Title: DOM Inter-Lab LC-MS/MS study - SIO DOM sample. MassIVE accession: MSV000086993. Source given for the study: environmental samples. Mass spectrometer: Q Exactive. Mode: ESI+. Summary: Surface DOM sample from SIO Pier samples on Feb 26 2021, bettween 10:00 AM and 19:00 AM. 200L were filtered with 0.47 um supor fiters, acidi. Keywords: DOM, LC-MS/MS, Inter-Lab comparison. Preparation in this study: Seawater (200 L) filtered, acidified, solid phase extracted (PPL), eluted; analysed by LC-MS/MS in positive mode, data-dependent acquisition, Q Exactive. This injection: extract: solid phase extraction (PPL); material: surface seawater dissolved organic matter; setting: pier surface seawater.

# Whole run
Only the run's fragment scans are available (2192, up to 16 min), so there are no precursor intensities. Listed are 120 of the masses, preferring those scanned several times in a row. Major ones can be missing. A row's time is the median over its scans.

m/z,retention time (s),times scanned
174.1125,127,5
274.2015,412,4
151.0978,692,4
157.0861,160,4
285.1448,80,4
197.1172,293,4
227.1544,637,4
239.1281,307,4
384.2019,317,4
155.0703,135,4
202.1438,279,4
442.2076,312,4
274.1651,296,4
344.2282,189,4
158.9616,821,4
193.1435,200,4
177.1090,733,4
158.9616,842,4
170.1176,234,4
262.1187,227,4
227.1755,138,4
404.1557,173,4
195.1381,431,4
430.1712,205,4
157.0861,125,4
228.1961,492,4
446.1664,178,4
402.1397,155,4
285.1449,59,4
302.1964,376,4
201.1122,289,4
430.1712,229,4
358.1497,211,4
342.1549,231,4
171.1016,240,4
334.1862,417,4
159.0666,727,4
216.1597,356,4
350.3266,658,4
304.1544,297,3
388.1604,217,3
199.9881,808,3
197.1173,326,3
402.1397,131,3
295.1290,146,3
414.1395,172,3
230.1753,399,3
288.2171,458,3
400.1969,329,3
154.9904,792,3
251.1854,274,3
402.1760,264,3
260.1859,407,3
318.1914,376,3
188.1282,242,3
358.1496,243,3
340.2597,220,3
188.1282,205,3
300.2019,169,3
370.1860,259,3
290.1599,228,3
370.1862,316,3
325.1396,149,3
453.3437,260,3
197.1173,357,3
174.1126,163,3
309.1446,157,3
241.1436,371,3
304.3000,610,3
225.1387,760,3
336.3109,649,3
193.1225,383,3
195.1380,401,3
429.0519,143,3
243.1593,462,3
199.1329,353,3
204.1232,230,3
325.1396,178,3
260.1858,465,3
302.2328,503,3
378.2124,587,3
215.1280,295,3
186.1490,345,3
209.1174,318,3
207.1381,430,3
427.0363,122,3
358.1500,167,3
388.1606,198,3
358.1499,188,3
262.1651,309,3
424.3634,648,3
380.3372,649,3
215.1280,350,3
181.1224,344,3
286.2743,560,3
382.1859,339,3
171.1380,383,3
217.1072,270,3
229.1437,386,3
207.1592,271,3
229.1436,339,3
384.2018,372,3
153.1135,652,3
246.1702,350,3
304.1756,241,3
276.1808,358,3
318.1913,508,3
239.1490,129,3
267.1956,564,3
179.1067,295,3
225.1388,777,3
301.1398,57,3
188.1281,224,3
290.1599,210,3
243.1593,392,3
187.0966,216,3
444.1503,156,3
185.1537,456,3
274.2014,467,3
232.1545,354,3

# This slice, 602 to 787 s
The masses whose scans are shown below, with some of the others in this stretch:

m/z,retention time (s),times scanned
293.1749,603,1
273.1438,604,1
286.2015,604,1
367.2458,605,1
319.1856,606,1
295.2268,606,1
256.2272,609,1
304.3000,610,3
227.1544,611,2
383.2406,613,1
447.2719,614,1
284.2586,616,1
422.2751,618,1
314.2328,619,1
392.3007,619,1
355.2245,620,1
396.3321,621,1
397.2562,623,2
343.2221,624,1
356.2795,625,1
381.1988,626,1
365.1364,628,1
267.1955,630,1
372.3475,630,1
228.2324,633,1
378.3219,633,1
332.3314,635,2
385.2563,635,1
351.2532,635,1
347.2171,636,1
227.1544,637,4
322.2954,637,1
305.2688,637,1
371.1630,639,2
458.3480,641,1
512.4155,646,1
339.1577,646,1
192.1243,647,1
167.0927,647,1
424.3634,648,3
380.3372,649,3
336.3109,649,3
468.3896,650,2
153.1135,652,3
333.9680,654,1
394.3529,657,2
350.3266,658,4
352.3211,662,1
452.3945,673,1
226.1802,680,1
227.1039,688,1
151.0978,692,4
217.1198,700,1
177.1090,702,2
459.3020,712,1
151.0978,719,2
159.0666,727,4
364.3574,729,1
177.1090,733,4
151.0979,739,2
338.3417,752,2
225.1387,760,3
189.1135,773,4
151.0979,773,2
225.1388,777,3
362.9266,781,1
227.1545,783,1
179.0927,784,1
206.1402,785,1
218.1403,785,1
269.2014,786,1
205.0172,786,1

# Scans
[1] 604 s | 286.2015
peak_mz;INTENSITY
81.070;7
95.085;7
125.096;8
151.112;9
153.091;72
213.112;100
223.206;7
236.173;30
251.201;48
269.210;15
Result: Tentative composition C15H28NO4+. (p = 0.79).
Annotated peaks: 213.112 C11H17O4+ (C4H11N lost); 153.091 C9H13O2+ (C6H15NO2 lost); 151.112 C10H15O+ (C5H13NO3 lost); 125.096 C8H13O+ (C7H15NO3 lost); 95.085 C7H11+ (C8H17NO4 lost); 81.070 C6H9+

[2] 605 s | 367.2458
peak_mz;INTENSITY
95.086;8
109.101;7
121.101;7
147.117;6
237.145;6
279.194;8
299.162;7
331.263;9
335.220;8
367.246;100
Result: Likely formula C19H36O5 ([M+Na]+, ion C19H36NaO5+). This ion alone may not settle the call. (p = 0.83).
Annotated peaks: 367.246 C19H36NaO5+ precursor; 335.220 C18H32NaO4+ (CH4O lost); 147.117 C11H15+; 121.101 C9H13+; 109.101 C8H13+; 95.086 C7H11+

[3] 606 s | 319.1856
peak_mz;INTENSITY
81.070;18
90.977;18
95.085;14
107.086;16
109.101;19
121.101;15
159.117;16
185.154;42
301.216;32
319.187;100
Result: By mass alone: 159.117 C12H15+, 121.101 C9H13+, 109.101 C8H13+, 107.086 C8H11+, 95.085 C7H11+, 81.070 C6H9+. No confident formula. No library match.

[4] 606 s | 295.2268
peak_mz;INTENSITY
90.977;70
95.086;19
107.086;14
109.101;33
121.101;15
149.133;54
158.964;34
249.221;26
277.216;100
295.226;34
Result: Likely formula C18H30O3 ([M+H]+, ion C18H31O3+). (p = 0.73).
Annotated peaks: 295.226 C18H31O3+ precursor; 277.216 C18H29O2+ (H2O lost); 249.221 C17H29O+ (CH2O2 lost); 149.133 C11H17+ (C7H14O3 lost); 121.101 C9H13+ (C9H18O3 lost); 109.101 C8H13+ (C10H18O3 lost); 107.086 C8H11+ (C10H20O3 lost); 95.086 C7H11+

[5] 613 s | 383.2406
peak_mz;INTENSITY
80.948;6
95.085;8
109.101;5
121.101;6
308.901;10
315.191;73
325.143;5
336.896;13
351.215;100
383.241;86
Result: Precursor loses CH4O to 351.215. By mass alone: 121.101 C9H13+, 109.101 C8H13+, 95.085 C7H11+. No confident formula. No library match.

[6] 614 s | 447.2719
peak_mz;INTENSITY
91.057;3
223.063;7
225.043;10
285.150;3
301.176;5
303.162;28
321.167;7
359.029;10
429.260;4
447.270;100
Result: Tentative composition C24H40NaO6+.

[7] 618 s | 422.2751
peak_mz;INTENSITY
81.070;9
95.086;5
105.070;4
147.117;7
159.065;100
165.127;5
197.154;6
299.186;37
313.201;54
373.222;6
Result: Tentative formulas, best first: C20H40NO8+ 0.68. The first would be C20H36O8 as [M+NH4]+. Assuming C20H40NO8+: assigned product ions: 373.222 C19H33O7+, 313.201 C17H29O5+, 197.154 C12H21O2+, 165.127 C11H17O+, 159.065 C7H11O4+, 147.117 C11H15+, 95.086 C7H11+, 81.070 C6H9+. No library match.

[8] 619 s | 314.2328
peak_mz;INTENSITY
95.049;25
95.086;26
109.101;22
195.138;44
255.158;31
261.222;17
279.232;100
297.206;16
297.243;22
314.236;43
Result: Likely formula C17H28O4 ([M+NH4]+, ion C17H32NO4+). (p = 0.84).
Annotated peaks: 314.236 C17H32NO4+ precursor; 297.206 C17H29O4+ (NH3 lost); 195.138 C12H19O2+ (C5H13NO2 lost); 109.101 C8H13+; 95.086 C7H11+; 95.049 C6H7O+

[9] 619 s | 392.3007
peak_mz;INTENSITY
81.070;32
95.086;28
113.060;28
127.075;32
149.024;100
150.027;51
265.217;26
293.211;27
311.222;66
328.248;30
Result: Tentative composition C20H42NO6+. (p = 0.79).
Annotated peaks: 328.248 C18H34NO4+; 311.222 C18H31O4+; 293.211 C18H29O3+; 265.217 C17H29O2+; 127.075 C7H11O2+; 113.060 C6H9O2+; 95.086 C7H11+; 81.070 C6H9+

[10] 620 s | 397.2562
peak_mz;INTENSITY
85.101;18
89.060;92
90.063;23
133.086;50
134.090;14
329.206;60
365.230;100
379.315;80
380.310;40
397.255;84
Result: Likely formula C20H38O6 ([M+Na]+, ion C20H38NaO6+). This scan alone may not settle the call. (p = 0.89).
Annotated peaks: 397.255 C20H38NaO6+ precursor; 365.230 C19H34NaO5+ (CH4O lost); 133.086 C6H13O3+; 89.060 C4H9O2+; 85.101 C6H13+

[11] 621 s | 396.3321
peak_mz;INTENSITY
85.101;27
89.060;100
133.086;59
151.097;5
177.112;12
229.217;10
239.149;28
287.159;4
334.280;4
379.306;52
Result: Tentatively 2-[2-[2-[2-(2-decoxyethoxy)ethoxy]ethoxy]ethoxy]ethanol, CCCCCCCCCCOCCOCCOCCOCCOCCO or a related isomer (C20H42O6, [M+NH4]+). (p = 0.51). Likely class: Organooxygen compounds.
Annotated peaks: 379.306 C20H43O6+ (NH3 lost); 239.149 C10H23O6+ (C10H23N lost); 177.112 C8H17O4+; 151.097 C6H15O4+; 133.086 C6H13O3+; 89.060 C4H9O2+; 85.101 C6H13+

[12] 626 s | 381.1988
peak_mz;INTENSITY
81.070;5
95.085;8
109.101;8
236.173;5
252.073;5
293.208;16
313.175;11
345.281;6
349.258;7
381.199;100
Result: By mass alone: 109.101 C8H13+, 95.085 C7H11+, 81.070 C6H9+. No confident formula. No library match.

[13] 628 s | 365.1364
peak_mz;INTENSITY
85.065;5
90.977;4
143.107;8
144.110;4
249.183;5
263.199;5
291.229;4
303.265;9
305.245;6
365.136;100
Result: Ion formula C20H22NaO5+; adduct and structure open. This ion alone may not settle the call.

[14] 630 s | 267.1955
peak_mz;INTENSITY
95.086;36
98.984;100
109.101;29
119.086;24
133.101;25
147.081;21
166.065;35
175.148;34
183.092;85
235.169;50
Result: Precursor loses CH4O to 235.169. By mass alone: 133.101 C10H13+, 119.086 C9H11+, 109.101 C8H13+, 95.086 C7H11+. No confident formula. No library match.

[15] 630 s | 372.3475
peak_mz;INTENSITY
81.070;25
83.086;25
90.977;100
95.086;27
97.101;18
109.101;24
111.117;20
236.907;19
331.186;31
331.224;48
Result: Ion formula C22H46NO3+; adduct and structure open.

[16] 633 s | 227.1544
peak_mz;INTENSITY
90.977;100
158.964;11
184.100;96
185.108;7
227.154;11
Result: Likely N-Isopropyl-N-phenyl-p-phenylenediamine, CC(C)Nc1ccc(Nc2ccccc2)cc1 (C15H18N2, [M+H]+). Some main peaks are unassigned, so the spectrum may be mixed.

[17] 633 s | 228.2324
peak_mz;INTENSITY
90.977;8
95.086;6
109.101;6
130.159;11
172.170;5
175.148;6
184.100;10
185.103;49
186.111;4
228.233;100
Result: Tentative composition C14H30NO+. The call may need more than this one scan.

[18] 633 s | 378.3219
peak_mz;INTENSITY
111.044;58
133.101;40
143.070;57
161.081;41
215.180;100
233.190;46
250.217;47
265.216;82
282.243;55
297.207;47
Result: By mass alone: 161.081 C7H13O4+, 143.070 C7H11O3+, 133.101 C10H13+, 111.044 C6H7O2+. Tentative formulas, best first: C20H44NO5+ 0.28. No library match.

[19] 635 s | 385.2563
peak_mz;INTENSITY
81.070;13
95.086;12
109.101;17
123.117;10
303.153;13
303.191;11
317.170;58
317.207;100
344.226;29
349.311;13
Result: Tentative composition C19H38NaO6+. This ion alone may not settle the call.

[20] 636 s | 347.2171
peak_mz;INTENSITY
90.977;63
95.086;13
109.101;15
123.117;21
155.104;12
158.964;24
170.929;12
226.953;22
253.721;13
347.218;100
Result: By mass alone: 123.117 C9H15+, 109.101 C8H13+, 95.086 C7H11+. No confident formula. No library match.

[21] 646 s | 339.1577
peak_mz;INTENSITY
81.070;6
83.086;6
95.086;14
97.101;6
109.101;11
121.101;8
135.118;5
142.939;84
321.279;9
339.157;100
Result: By mass alone: 121.101 C9H13+, 109.101 C8H13+, 97.101 C7H13+, 95.086 C7H11+, 83.086 C6H11+, 81.070 C6H9+. No confident formula. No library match.

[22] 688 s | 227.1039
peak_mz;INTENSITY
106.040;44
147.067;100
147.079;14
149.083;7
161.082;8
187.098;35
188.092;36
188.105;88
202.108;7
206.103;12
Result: By mass alone: 149.083 C7H9N4+, 147.067 C7H7N4+, 106.040 C5H4N3+. No confident formula. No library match.

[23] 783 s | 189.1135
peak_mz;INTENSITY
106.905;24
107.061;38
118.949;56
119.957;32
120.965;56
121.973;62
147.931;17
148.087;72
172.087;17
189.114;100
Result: Ion formula C10H13N4+; adduct and structure open. This scan alone may not settle the call. Some main peaks are unassigned, so the spectrum may be mixed.

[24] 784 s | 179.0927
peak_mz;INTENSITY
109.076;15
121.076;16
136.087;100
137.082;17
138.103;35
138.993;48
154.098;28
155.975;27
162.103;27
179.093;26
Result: Likely formula C8H10N4O ([M+H]+, ion C8H11N4O+). This scan alone may not settle the call. (p = 0.79).
Annotated peaks: 179.093 C8H11N4O+ precursor; 137.082 C6H9N4+ (C2H2O lost); 136.087 C7H10N3+ (HNCO lost); 121.076 C7H9N2+ (CH2N2O lost); 109.076 C6H9N2+ (C2H2N2O lost)

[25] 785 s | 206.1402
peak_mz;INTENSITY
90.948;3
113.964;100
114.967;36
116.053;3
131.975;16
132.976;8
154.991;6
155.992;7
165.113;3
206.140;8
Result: Tentative composition C10H16N5+. This ion alone may not settle the call. Some main peaks are unassigned, so the spectrum may be mixed.

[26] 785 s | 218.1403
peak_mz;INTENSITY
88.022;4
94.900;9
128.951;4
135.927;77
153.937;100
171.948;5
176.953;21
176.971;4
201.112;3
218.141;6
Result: Tentative composition C11H16N5+. This ion alone may not settle the call. Some main peaks are unassigned, so the spectrum may be mixed.

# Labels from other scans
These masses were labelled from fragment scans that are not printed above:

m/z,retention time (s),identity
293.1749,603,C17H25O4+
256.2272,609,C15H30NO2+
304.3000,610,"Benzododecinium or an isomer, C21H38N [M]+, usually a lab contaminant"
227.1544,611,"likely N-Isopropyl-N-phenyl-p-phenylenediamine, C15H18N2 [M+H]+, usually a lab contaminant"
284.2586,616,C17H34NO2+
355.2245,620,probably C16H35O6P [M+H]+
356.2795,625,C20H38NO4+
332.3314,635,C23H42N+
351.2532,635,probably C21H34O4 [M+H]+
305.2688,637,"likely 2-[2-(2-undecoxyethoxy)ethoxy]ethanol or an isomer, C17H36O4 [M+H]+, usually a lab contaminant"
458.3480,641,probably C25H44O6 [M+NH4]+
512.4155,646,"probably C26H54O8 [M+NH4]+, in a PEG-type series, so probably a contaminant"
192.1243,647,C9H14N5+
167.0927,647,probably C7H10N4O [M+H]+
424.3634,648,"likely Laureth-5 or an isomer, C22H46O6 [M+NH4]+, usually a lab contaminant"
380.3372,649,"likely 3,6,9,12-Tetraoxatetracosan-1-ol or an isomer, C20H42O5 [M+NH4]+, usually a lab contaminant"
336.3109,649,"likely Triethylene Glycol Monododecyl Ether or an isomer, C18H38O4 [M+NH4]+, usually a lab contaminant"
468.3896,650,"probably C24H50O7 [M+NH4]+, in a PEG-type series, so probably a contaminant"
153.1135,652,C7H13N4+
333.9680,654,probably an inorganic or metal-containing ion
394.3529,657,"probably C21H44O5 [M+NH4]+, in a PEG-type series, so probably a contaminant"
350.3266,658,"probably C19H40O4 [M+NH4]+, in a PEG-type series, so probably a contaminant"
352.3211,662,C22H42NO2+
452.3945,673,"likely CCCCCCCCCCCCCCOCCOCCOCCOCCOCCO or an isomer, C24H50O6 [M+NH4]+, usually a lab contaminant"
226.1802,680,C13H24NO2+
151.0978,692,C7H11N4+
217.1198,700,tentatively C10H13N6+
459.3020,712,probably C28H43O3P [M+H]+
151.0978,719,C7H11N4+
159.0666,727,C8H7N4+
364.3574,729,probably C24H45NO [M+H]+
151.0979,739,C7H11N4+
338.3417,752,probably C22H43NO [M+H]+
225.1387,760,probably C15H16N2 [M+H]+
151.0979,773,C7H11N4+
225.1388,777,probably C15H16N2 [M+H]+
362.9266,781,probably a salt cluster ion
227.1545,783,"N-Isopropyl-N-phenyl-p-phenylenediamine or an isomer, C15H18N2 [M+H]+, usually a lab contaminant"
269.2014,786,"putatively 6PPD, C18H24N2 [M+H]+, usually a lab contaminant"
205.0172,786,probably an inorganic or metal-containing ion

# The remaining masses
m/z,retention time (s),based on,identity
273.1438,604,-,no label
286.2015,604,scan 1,tentatively C15H28NO4+
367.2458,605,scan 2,probably C19H36O5 [M+Na]+
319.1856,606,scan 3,no label
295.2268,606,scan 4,probably C18H30O3 [M+H]+
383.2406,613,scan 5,no label
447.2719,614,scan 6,tentatively C24H40NaO6+
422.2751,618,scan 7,no label
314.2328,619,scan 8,probably C17H28O4 [M+NH4]+
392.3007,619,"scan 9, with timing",probably [M+NH4]+ of the molecule that gives 397.2562 (C20H38O6)
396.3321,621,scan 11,"tentatively 2-[2-[2-[2-(2-decoxyethoxy)ethoxy]ethoxy]ethoxy]ethanol or an isomer, C20H42O6 [M+NH4]+, usually a lab contaminant"
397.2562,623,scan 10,probably C20H38O6 [M+Na]+
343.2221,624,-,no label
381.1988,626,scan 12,no label
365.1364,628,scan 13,probably C20H22NaO5+
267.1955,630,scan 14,no label
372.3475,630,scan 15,probably C22H46NO3+
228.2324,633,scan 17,tentatively C14H30NO+
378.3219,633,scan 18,no label
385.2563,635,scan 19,tentatively C19H38NaO6+
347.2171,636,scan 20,no label
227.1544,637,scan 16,"likely N-Isopropyl-N-phenyl-p-phenylenediamine, C15H18N2 [M+H]+ (the spectrum may be mixed), usually a lab contaminant"
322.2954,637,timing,"probably [M+NH4]+ of the molecule that gives 305.2688 (likely 2-[2-(2-undecoxyethoxy)ethoxy]ethanol or an isomer), usually a lab contaminant"
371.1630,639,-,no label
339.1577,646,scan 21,no label
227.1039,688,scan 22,no label
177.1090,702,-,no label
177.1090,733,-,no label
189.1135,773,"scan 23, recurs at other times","probably C10H13N4+ (the spectrum may be mixed) (perhaps background, or a peak's tail)"
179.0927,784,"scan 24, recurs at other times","probably C8H10N4O [M+H]+ (perhaps background, or a peak's tail)"
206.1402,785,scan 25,tentatively C10H16N5+ (the spectrum may be mixed)
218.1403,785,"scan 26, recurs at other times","tentatively C11H16N5+ (the spectrum may be mixed) (perhaps background, or a peak's tail)"

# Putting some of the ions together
- At 623 s, 2 masses probably come from one molecule, C20H38O6: 397.2562 [M+Na]+ and 392.3007 [M+NH4]+.
- At 637 s, 2 masses probably come from one molecule, likely 2-[2-(2-undecoxyethoxy)ethoxy]ethanol or an isomer (C17H36O4), usually a lab contaminant: 305.2688 [M+H]+ and 322.2954 [M+NH4]+.